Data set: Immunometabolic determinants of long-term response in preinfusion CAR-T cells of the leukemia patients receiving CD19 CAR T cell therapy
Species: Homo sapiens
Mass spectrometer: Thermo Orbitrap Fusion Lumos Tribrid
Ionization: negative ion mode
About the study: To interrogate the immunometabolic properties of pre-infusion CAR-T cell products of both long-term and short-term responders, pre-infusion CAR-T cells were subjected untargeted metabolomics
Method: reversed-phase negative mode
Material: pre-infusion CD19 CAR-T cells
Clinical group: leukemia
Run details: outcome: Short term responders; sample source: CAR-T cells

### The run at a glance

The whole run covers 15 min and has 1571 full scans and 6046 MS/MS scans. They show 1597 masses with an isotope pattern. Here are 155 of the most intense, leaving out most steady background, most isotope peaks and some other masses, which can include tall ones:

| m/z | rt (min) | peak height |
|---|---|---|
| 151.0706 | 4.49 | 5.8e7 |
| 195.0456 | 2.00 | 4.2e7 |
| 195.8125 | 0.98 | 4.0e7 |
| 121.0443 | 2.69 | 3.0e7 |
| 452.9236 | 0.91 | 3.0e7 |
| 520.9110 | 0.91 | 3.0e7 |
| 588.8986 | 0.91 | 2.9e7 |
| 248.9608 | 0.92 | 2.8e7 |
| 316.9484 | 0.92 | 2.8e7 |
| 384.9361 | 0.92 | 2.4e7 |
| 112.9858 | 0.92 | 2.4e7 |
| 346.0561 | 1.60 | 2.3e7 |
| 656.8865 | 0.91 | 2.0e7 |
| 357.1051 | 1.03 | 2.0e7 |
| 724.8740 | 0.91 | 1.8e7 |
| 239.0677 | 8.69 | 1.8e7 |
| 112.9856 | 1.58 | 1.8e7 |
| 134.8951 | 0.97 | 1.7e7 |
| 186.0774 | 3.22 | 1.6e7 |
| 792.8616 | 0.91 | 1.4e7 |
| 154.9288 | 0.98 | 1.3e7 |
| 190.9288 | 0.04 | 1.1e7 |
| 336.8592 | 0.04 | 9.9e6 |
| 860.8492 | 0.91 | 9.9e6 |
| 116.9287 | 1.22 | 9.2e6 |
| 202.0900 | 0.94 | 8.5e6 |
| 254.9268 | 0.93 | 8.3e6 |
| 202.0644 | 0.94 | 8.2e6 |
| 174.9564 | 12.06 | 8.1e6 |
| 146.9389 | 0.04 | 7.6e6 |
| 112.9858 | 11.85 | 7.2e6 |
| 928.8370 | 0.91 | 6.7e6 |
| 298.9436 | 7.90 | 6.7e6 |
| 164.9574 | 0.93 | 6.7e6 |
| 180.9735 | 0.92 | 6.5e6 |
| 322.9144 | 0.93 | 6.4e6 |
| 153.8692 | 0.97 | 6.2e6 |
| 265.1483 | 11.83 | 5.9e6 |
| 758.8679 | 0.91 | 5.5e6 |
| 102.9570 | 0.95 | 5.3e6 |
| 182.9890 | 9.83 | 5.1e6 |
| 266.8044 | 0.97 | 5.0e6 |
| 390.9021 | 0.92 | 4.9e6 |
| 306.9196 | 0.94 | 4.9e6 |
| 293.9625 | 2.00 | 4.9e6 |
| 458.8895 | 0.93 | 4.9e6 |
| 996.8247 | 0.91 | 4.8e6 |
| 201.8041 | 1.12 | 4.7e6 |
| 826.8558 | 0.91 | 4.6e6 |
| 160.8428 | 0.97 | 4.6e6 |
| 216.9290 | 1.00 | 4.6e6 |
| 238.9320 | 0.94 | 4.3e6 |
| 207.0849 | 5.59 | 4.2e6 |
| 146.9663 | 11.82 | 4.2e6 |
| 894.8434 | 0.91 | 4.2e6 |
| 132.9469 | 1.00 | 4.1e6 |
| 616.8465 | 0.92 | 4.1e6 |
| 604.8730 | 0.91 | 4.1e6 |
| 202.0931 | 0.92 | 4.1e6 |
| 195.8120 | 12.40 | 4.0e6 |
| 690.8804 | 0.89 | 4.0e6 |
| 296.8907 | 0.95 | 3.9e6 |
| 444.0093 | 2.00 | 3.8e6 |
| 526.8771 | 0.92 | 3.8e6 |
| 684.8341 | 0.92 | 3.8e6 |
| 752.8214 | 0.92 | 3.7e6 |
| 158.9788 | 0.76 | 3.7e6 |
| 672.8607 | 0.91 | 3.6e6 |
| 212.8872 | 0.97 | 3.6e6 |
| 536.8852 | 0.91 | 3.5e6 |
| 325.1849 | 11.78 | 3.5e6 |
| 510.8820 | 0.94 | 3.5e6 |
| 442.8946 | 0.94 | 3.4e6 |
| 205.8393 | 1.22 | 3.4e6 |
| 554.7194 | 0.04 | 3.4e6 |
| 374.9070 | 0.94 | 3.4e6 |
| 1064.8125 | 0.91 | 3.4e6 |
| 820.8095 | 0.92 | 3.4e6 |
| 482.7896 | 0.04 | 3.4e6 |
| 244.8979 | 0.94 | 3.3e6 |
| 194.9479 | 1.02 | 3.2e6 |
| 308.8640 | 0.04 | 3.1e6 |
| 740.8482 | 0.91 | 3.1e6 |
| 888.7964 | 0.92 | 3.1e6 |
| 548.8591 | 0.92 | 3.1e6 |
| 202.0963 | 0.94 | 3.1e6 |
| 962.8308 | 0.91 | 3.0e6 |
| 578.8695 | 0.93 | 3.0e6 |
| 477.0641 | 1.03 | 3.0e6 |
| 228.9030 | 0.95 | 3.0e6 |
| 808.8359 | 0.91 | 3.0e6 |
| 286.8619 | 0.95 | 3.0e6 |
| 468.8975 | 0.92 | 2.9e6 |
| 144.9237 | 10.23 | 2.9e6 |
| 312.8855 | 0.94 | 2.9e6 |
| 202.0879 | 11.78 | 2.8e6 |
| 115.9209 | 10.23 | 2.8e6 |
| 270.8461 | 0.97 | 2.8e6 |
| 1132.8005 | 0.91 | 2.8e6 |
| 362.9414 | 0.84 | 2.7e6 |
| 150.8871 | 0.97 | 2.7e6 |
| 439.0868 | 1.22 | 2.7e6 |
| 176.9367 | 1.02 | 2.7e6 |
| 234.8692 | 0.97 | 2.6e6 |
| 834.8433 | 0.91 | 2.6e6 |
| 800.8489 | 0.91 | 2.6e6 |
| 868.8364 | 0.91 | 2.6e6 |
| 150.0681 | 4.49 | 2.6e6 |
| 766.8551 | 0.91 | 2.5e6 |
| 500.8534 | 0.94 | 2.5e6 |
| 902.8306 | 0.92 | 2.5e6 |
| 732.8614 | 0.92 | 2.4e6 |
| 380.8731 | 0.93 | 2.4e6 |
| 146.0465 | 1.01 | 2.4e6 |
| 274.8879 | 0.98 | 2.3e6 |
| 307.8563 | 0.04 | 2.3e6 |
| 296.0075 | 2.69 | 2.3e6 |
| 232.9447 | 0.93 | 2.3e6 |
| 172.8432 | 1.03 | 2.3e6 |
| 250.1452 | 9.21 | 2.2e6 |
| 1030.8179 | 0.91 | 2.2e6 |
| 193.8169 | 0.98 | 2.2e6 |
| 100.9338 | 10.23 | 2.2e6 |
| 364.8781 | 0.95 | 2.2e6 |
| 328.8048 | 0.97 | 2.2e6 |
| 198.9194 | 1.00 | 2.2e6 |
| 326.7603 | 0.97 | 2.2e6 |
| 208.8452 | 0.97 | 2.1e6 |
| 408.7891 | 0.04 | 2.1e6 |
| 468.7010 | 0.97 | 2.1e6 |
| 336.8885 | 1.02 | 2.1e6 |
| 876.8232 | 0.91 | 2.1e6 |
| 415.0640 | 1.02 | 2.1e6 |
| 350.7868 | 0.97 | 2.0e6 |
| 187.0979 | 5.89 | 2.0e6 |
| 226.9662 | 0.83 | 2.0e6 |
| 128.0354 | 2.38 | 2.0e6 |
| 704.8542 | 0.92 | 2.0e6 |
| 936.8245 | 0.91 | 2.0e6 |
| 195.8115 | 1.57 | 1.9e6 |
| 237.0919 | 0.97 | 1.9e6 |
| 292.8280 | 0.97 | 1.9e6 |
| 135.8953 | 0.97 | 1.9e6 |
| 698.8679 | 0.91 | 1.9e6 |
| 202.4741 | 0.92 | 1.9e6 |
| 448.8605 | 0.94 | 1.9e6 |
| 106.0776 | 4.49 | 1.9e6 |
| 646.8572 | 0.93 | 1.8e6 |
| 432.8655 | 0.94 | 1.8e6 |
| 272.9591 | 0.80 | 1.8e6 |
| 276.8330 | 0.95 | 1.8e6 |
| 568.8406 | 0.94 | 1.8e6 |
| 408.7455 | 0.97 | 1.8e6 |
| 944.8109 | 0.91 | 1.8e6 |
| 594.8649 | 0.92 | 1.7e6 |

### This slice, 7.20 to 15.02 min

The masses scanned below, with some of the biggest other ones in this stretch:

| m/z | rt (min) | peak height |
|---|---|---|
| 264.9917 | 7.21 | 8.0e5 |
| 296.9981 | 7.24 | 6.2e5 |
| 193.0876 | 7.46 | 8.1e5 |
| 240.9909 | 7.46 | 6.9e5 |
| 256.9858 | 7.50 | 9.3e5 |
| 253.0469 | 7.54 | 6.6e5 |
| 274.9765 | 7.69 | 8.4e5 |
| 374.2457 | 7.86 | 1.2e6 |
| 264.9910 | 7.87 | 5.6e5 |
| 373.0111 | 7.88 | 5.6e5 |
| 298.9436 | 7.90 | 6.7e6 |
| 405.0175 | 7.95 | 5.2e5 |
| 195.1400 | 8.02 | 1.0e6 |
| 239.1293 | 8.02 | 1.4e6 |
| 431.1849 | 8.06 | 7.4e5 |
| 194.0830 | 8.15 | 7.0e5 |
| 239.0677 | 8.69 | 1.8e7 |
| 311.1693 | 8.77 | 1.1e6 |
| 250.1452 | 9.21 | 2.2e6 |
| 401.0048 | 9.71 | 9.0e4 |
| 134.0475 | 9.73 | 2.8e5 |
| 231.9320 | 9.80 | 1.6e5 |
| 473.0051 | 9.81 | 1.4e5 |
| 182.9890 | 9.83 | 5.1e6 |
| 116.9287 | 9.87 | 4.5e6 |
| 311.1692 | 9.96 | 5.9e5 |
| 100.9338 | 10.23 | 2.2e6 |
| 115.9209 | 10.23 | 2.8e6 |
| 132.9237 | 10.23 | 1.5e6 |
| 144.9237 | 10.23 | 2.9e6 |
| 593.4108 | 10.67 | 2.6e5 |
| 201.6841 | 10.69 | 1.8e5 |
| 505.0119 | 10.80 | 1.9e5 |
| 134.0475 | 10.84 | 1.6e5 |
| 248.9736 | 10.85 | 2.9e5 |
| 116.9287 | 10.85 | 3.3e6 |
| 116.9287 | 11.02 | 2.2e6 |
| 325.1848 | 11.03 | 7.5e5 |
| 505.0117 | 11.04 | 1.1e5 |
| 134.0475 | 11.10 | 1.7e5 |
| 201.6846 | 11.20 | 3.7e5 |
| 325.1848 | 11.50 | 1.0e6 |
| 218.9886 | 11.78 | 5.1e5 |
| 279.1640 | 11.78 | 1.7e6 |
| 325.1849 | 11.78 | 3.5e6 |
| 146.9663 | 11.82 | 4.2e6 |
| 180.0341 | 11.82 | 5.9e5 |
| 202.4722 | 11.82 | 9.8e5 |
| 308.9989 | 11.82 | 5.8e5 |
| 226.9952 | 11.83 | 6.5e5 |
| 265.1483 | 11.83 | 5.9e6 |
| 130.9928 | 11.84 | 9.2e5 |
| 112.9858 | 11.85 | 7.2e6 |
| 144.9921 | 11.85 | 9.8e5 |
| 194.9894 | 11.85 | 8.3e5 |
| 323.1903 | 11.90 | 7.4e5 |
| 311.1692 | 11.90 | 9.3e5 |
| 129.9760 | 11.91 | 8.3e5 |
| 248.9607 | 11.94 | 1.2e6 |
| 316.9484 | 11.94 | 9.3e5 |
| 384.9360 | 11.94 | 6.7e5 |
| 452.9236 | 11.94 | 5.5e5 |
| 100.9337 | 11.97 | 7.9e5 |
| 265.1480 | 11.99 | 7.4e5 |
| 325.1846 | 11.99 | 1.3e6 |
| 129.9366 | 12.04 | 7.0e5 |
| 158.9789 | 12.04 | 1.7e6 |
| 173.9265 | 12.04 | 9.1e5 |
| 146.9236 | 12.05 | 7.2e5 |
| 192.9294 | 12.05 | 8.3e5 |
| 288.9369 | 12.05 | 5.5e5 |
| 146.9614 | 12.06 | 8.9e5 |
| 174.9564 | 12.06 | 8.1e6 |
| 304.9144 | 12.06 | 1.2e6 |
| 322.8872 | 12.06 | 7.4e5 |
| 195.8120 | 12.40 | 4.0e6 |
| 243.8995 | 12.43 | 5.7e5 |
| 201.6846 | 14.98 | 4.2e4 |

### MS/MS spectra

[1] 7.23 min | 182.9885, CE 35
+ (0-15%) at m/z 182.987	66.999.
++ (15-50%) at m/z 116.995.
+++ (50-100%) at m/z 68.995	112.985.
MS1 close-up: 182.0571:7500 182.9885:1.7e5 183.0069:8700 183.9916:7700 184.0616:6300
Tentative composition C3HF6O2-. This spectrum alone may not be enough to confirm it.
Assigned peaks:
  68.995 CF3-
  112.985 C2F3O2- (CHF3 lost)
  182.987 precursor

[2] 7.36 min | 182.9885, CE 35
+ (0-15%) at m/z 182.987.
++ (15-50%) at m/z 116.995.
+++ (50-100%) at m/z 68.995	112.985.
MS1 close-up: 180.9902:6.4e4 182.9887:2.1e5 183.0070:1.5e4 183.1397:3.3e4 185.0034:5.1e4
Tentative composition C3HF6O2-. This spectrum alone may not be enough to confirm it.
Assigned peaks:
  68.995 CF3-
  112.985 C2F3O2- (CHF3 lost)
  182.987 precursor

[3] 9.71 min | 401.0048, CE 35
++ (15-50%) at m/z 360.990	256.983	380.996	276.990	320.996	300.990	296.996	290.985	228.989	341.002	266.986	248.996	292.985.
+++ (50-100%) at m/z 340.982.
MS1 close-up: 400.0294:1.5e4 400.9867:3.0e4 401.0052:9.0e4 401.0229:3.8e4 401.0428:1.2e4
Losses from the precursor: HF to 380.996, C2H4O2 to 340.982.

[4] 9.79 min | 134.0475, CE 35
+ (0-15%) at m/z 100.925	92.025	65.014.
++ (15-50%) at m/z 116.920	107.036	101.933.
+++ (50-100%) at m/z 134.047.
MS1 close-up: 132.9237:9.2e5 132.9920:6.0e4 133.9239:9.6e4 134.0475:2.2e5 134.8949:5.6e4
The ion is C5H4N5-.

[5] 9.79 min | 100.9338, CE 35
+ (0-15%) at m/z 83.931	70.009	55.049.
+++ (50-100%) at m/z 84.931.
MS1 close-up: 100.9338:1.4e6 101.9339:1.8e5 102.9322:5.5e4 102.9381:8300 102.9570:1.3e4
Likely inorganic or metal-containing ion.

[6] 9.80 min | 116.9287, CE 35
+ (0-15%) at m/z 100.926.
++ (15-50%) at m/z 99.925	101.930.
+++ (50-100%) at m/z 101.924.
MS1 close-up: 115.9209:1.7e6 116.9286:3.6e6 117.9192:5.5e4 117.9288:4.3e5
Likely inorganic or metal-containing ion.

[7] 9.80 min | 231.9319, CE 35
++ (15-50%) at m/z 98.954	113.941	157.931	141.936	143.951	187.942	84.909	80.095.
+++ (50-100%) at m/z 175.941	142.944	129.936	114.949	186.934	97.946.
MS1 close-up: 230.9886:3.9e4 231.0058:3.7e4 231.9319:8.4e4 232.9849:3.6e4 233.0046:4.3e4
Likely inorganic or metal-containing ion.

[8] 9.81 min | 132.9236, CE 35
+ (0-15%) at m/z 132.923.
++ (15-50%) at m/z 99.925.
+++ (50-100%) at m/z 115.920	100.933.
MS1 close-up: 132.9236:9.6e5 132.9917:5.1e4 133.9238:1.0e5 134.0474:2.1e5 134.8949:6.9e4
Likely inorganic or metal-containing ion.

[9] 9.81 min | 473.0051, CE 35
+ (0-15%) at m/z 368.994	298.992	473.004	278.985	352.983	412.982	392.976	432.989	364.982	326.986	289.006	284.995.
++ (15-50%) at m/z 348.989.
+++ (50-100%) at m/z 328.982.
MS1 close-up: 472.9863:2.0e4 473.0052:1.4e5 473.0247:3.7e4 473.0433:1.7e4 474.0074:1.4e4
Likely metal adduct ion.

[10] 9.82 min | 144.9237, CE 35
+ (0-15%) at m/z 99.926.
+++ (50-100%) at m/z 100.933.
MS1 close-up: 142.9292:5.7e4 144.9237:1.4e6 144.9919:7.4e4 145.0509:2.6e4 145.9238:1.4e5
Likely inorganic or metal-containing ion.

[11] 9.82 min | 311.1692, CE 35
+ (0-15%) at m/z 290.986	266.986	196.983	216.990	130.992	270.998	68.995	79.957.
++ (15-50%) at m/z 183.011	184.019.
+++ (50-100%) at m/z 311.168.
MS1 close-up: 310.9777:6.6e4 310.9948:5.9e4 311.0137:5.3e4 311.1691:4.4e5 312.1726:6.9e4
Ion C17H27O3S-, likely [M-H]- of C17H28O3S; structure open. This spectrum alone may not be enough to confirm it.
Assigned peaks:
  183.011 C8H7O3S-
  184.019 C8H8O3S-•
  311.168 precursor

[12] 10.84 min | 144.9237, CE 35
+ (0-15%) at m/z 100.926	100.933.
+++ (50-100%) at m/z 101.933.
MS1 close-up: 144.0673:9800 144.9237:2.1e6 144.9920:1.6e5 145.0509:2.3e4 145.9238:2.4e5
Likely inorganic or metal-containing ion.

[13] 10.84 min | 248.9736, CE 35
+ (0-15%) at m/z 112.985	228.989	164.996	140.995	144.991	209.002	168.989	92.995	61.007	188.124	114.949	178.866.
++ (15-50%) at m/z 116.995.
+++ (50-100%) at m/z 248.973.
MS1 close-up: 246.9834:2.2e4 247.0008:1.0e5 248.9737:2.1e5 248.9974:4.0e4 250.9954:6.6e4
Probably not a sample metabolite as such: iron adduct ion, FeC3H13O7S-. A better scan would help confirm this.

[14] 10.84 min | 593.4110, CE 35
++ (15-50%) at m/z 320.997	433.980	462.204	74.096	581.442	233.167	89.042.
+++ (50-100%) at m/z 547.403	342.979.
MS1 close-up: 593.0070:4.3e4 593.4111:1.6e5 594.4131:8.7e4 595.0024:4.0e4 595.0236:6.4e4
Tentative composition C32H57N4O4S-. Some main peaks are unassigned, so the spectrum may be mixed.

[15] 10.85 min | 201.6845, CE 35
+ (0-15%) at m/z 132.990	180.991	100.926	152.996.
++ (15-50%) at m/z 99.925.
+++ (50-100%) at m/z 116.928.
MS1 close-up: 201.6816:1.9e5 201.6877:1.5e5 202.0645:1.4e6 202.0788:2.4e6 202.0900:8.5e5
Likely inorganic or metal-containing ion. The spectrum may be mixed.

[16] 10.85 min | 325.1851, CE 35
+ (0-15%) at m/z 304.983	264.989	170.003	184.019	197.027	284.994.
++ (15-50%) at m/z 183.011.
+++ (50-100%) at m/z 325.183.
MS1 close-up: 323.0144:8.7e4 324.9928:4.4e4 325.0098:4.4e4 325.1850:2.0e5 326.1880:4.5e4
[M-H]- of C18H30O3S; a weak lead is 4-dodecan-6-ylbenzenesulfonic acid, CCCCCCC(CCCCC)c1ccc(S(=O)(=O)O)cc1 or something close to it. A better scan would help confirm this.
Assigned peaks:
  183.011 C8H7O3S-
  197.027 C9H9O3S-
  325.183 precursor

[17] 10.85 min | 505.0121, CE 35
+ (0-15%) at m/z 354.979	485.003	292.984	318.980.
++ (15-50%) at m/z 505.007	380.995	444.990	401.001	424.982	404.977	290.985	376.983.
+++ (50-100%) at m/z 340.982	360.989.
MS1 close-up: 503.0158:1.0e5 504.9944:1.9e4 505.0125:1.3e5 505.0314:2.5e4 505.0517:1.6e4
Likely inorganic or metal-containing ion.

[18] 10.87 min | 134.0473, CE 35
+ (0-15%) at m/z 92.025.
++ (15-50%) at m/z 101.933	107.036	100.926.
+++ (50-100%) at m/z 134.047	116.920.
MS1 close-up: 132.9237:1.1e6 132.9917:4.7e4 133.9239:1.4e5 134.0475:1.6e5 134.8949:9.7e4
The ion is C5H4N5-.

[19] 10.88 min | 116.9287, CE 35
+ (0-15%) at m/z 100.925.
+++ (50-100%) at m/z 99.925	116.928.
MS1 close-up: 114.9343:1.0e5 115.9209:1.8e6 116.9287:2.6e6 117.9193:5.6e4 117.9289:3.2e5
Likely inorganic or metal-containing ion. A better scan would help confirm this.

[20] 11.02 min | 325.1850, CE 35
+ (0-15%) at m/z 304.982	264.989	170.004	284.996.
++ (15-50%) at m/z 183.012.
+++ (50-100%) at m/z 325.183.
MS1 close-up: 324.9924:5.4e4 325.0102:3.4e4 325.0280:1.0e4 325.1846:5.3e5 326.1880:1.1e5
[M-H]- of C18H30O3S; a weak lead is 4-dodecan-6-ylbenzenesulfonic acid, CCCCCCC(CCCCC)c1ccc(S(=O)(=O)O)cc1 or something close to it. A better scan would help confirm this.
Assigned peaks:
  183.012 C8H7O3S-
  325.183 precursor

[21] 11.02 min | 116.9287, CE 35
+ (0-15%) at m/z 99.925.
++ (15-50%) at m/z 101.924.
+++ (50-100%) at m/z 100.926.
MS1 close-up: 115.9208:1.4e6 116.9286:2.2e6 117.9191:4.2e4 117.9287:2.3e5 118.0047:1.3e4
Likely inorganic or metal-containing ion.

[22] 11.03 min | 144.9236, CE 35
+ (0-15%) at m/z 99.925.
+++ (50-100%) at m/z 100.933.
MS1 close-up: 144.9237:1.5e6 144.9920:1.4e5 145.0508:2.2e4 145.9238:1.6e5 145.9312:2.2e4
Likely inorganic or metal-containing ion.

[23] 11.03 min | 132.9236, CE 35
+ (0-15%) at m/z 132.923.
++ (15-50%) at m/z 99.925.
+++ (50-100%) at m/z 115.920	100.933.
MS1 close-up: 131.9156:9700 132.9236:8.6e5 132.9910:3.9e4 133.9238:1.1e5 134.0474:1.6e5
Likely inorganic or metal-containing ion.

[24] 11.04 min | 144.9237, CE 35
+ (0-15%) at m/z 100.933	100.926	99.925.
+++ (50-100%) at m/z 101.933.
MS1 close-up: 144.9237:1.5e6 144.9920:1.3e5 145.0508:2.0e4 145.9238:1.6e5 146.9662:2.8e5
Likely inorganic or metal-containing ion.

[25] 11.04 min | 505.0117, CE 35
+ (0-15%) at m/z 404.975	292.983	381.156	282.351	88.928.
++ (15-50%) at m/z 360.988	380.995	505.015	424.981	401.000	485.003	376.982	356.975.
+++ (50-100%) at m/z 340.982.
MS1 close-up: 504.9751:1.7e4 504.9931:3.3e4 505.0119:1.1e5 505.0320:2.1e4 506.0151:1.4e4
Likely inorganic or metal-containing ion. A better scan would help confirm this.

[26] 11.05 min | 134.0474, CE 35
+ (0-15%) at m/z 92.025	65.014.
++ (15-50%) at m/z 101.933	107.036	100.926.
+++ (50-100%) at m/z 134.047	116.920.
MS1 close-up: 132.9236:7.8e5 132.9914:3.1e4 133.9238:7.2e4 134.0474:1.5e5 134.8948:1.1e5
The ion is C5H4N5-.

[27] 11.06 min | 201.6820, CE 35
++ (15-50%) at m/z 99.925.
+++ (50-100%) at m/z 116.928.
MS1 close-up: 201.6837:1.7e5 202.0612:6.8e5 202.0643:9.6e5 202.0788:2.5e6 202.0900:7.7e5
Likely inorganic or metal-containing ion. The spectrum may be mixed.

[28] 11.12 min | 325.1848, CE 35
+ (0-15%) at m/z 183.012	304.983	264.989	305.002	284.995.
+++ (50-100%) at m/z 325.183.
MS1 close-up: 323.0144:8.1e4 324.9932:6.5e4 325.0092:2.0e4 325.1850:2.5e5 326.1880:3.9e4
[M-H]- of C18H30O3S; a weak lead is 4-dodecan-6-ylbenzenesulfonic acid, CCCCCCC(CCCCC)c1ccc(S(=O)(=O)O)cc1 or something close to it. Likely class: Benzene and substituted derivatives. A better scan would help confirm this.
Assigned peaks:
  183.012 C8H7O3S-
  325.183 precursor

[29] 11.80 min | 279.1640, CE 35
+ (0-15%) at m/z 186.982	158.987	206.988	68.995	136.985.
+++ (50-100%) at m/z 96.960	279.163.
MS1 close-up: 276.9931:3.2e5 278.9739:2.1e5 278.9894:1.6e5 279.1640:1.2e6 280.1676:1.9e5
Probably not a sample metabolite as such: calcium adduct ion, CaC15H27O2-.

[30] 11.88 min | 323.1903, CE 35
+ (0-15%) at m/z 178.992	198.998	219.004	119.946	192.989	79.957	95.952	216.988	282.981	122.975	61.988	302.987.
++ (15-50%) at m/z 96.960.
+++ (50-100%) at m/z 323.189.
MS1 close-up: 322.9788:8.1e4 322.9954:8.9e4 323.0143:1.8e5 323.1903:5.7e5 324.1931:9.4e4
Ranked ion formulas (unconfirmed): C15H31O5S-, score 0.24.

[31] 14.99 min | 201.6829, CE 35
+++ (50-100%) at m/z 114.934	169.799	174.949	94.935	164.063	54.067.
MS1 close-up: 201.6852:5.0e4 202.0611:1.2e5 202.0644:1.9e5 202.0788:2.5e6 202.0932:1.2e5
Likely inorganic or metal-containing ion. The spectrum may be mixed.

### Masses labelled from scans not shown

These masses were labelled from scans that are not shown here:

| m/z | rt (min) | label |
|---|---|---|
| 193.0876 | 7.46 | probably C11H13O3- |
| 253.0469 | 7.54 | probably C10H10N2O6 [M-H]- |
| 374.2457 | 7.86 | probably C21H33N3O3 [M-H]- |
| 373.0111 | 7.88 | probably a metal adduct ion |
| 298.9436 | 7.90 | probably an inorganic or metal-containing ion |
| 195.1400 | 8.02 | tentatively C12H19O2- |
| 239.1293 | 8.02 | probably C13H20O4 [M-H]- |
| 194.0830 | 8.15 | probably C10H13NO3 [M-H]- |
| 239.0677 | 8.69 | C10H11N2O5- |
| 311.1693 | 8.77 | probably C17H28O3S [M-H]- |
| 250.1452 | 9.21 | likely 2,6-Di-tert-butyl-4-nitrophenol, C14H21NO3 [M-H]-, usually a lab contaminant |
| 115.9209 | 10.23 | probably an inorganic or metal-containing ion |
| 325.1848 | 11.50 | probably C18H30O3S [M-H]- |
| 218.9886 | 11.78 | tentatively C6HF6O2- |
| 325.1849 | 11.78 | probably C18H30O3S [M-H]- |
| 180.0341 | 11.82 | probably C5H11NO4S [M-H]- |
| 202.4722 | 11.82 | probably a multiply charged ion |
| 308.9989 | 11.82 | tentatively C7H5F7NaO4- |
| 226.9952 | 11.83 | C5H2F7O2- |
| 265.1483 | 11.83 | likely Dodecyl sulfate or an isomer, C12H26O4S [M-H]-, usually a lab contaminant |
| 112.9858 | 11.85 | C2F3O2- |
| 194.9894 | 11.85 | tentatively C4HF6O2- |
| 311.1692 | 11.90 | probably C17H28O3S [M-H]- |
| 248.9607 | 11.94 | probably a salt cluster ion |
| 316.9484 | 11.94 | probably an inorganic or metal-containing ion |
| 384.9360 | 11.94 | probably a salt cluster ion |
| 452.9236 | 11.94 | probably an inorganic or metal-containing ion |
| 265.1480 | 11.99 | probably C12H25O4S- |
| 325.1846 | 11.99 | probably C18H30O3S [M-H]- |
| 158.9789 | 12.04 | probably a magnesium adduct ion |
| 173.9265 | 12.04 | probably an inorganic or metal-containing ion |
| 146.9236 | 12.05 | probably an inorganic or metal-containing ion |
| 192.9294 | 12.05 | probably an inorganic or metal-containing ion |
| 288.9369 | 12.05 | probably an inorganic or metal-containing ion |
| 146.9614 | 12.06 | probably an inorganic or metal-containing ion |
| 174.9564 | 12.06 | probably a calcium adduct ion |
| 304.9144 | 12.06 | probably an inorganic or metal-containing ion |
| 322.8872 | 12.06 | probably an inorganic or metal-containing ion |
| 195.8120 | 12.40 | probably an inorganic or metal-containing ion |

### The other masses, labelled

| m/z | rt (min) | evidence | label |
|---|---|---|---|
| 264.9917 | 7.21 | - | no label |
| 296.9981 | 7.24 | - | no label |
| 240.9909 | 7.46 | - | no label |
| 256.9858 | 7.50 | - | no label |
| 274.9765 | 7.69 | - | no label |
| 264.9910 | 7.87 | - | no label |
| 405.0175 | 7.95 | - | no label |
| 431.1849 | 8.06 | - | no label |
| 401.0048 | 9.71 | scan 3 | no label |
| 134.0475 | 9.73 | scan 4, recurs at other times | probably C5H4N5- (perhaps background, or a peak's tail) |
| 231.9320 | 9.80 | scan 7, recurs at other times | probably an inorganic or metal-containing ion (perhaps background, or a peak's tail) |
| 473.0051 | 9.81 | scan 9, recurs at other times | probably a metal adduct ion (perhaps background, or a peak's tail) |
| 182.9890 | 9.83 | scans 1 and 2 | tentatively C3HF6O2- |
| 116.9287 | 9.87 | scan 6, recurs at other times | probably an inorganic or metal-containing ion (perhaps background, or a peak's tail) |
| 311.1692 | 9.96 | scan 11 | probably C17H28O3S [M-H]- |
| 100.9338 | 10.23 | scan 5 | probably an inorganic or metal-containing ion |
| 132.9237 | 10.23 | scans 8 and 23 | probably an inorganic or metal-containing ion |
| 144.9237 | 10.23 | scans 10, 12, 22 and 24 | probably an inorganic or metal-containing ion |
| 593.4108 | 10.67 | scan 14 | tentatively C32H57N4O4S- (the spectrum may be mixed) |
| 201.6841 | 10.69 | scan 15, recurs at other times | probably an inorganic or metal-containing ion (perhaps background, or a peak's tail) |
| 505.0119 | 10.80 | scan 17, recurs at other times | probably an inorganic or metal-containing ion (perhaps background, or a peak's tail) |
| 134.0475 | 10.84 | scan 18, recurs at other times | probably C5H4N5- (perhaps background, or a peak's tail) |
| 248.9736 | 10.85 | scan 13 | probably an iron adduct ion |
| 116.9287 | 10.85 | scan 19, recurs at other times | probably an inorganic or metal-containing ion (perhaps background, or a peak's tail) |
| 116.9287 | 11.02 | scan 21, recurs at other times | probably an inorganic or metal-containing ion (perhaps background, or a peak's tail) |
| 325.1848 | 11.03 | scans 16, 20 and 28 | tentatively 4-dodecan-6-ylbenzenesulfonic acid or an isomer, C18H30O3S [M-H]-, usually a lab contaminant |
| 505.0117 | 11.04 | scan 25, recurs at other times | probably an inorganic or metal-containing ion (perhaps background, or a peak's tail) |
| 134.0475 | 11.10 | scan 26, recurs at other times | probably C5H4N5- (perhaps background, or a peak's tail) |
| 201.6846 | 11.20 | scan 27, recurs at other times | probably an inorganic or metal-containing ion (perhaps background, or a peak's tail) |
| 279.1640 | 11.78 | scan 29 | probably a calcium adduct ion |
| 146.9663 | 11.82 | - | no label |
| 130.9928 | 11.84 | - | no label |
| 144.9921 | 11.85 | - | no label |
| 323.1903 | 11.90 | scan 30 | no label |
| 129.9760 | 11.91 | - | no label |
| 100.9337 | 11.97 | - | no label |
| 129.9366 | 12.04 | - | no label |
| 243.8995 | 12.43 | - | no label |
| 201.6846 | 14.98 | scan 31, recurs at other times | probably an inorganic or metal-containing ion (perhaps background, or a peak's tail) |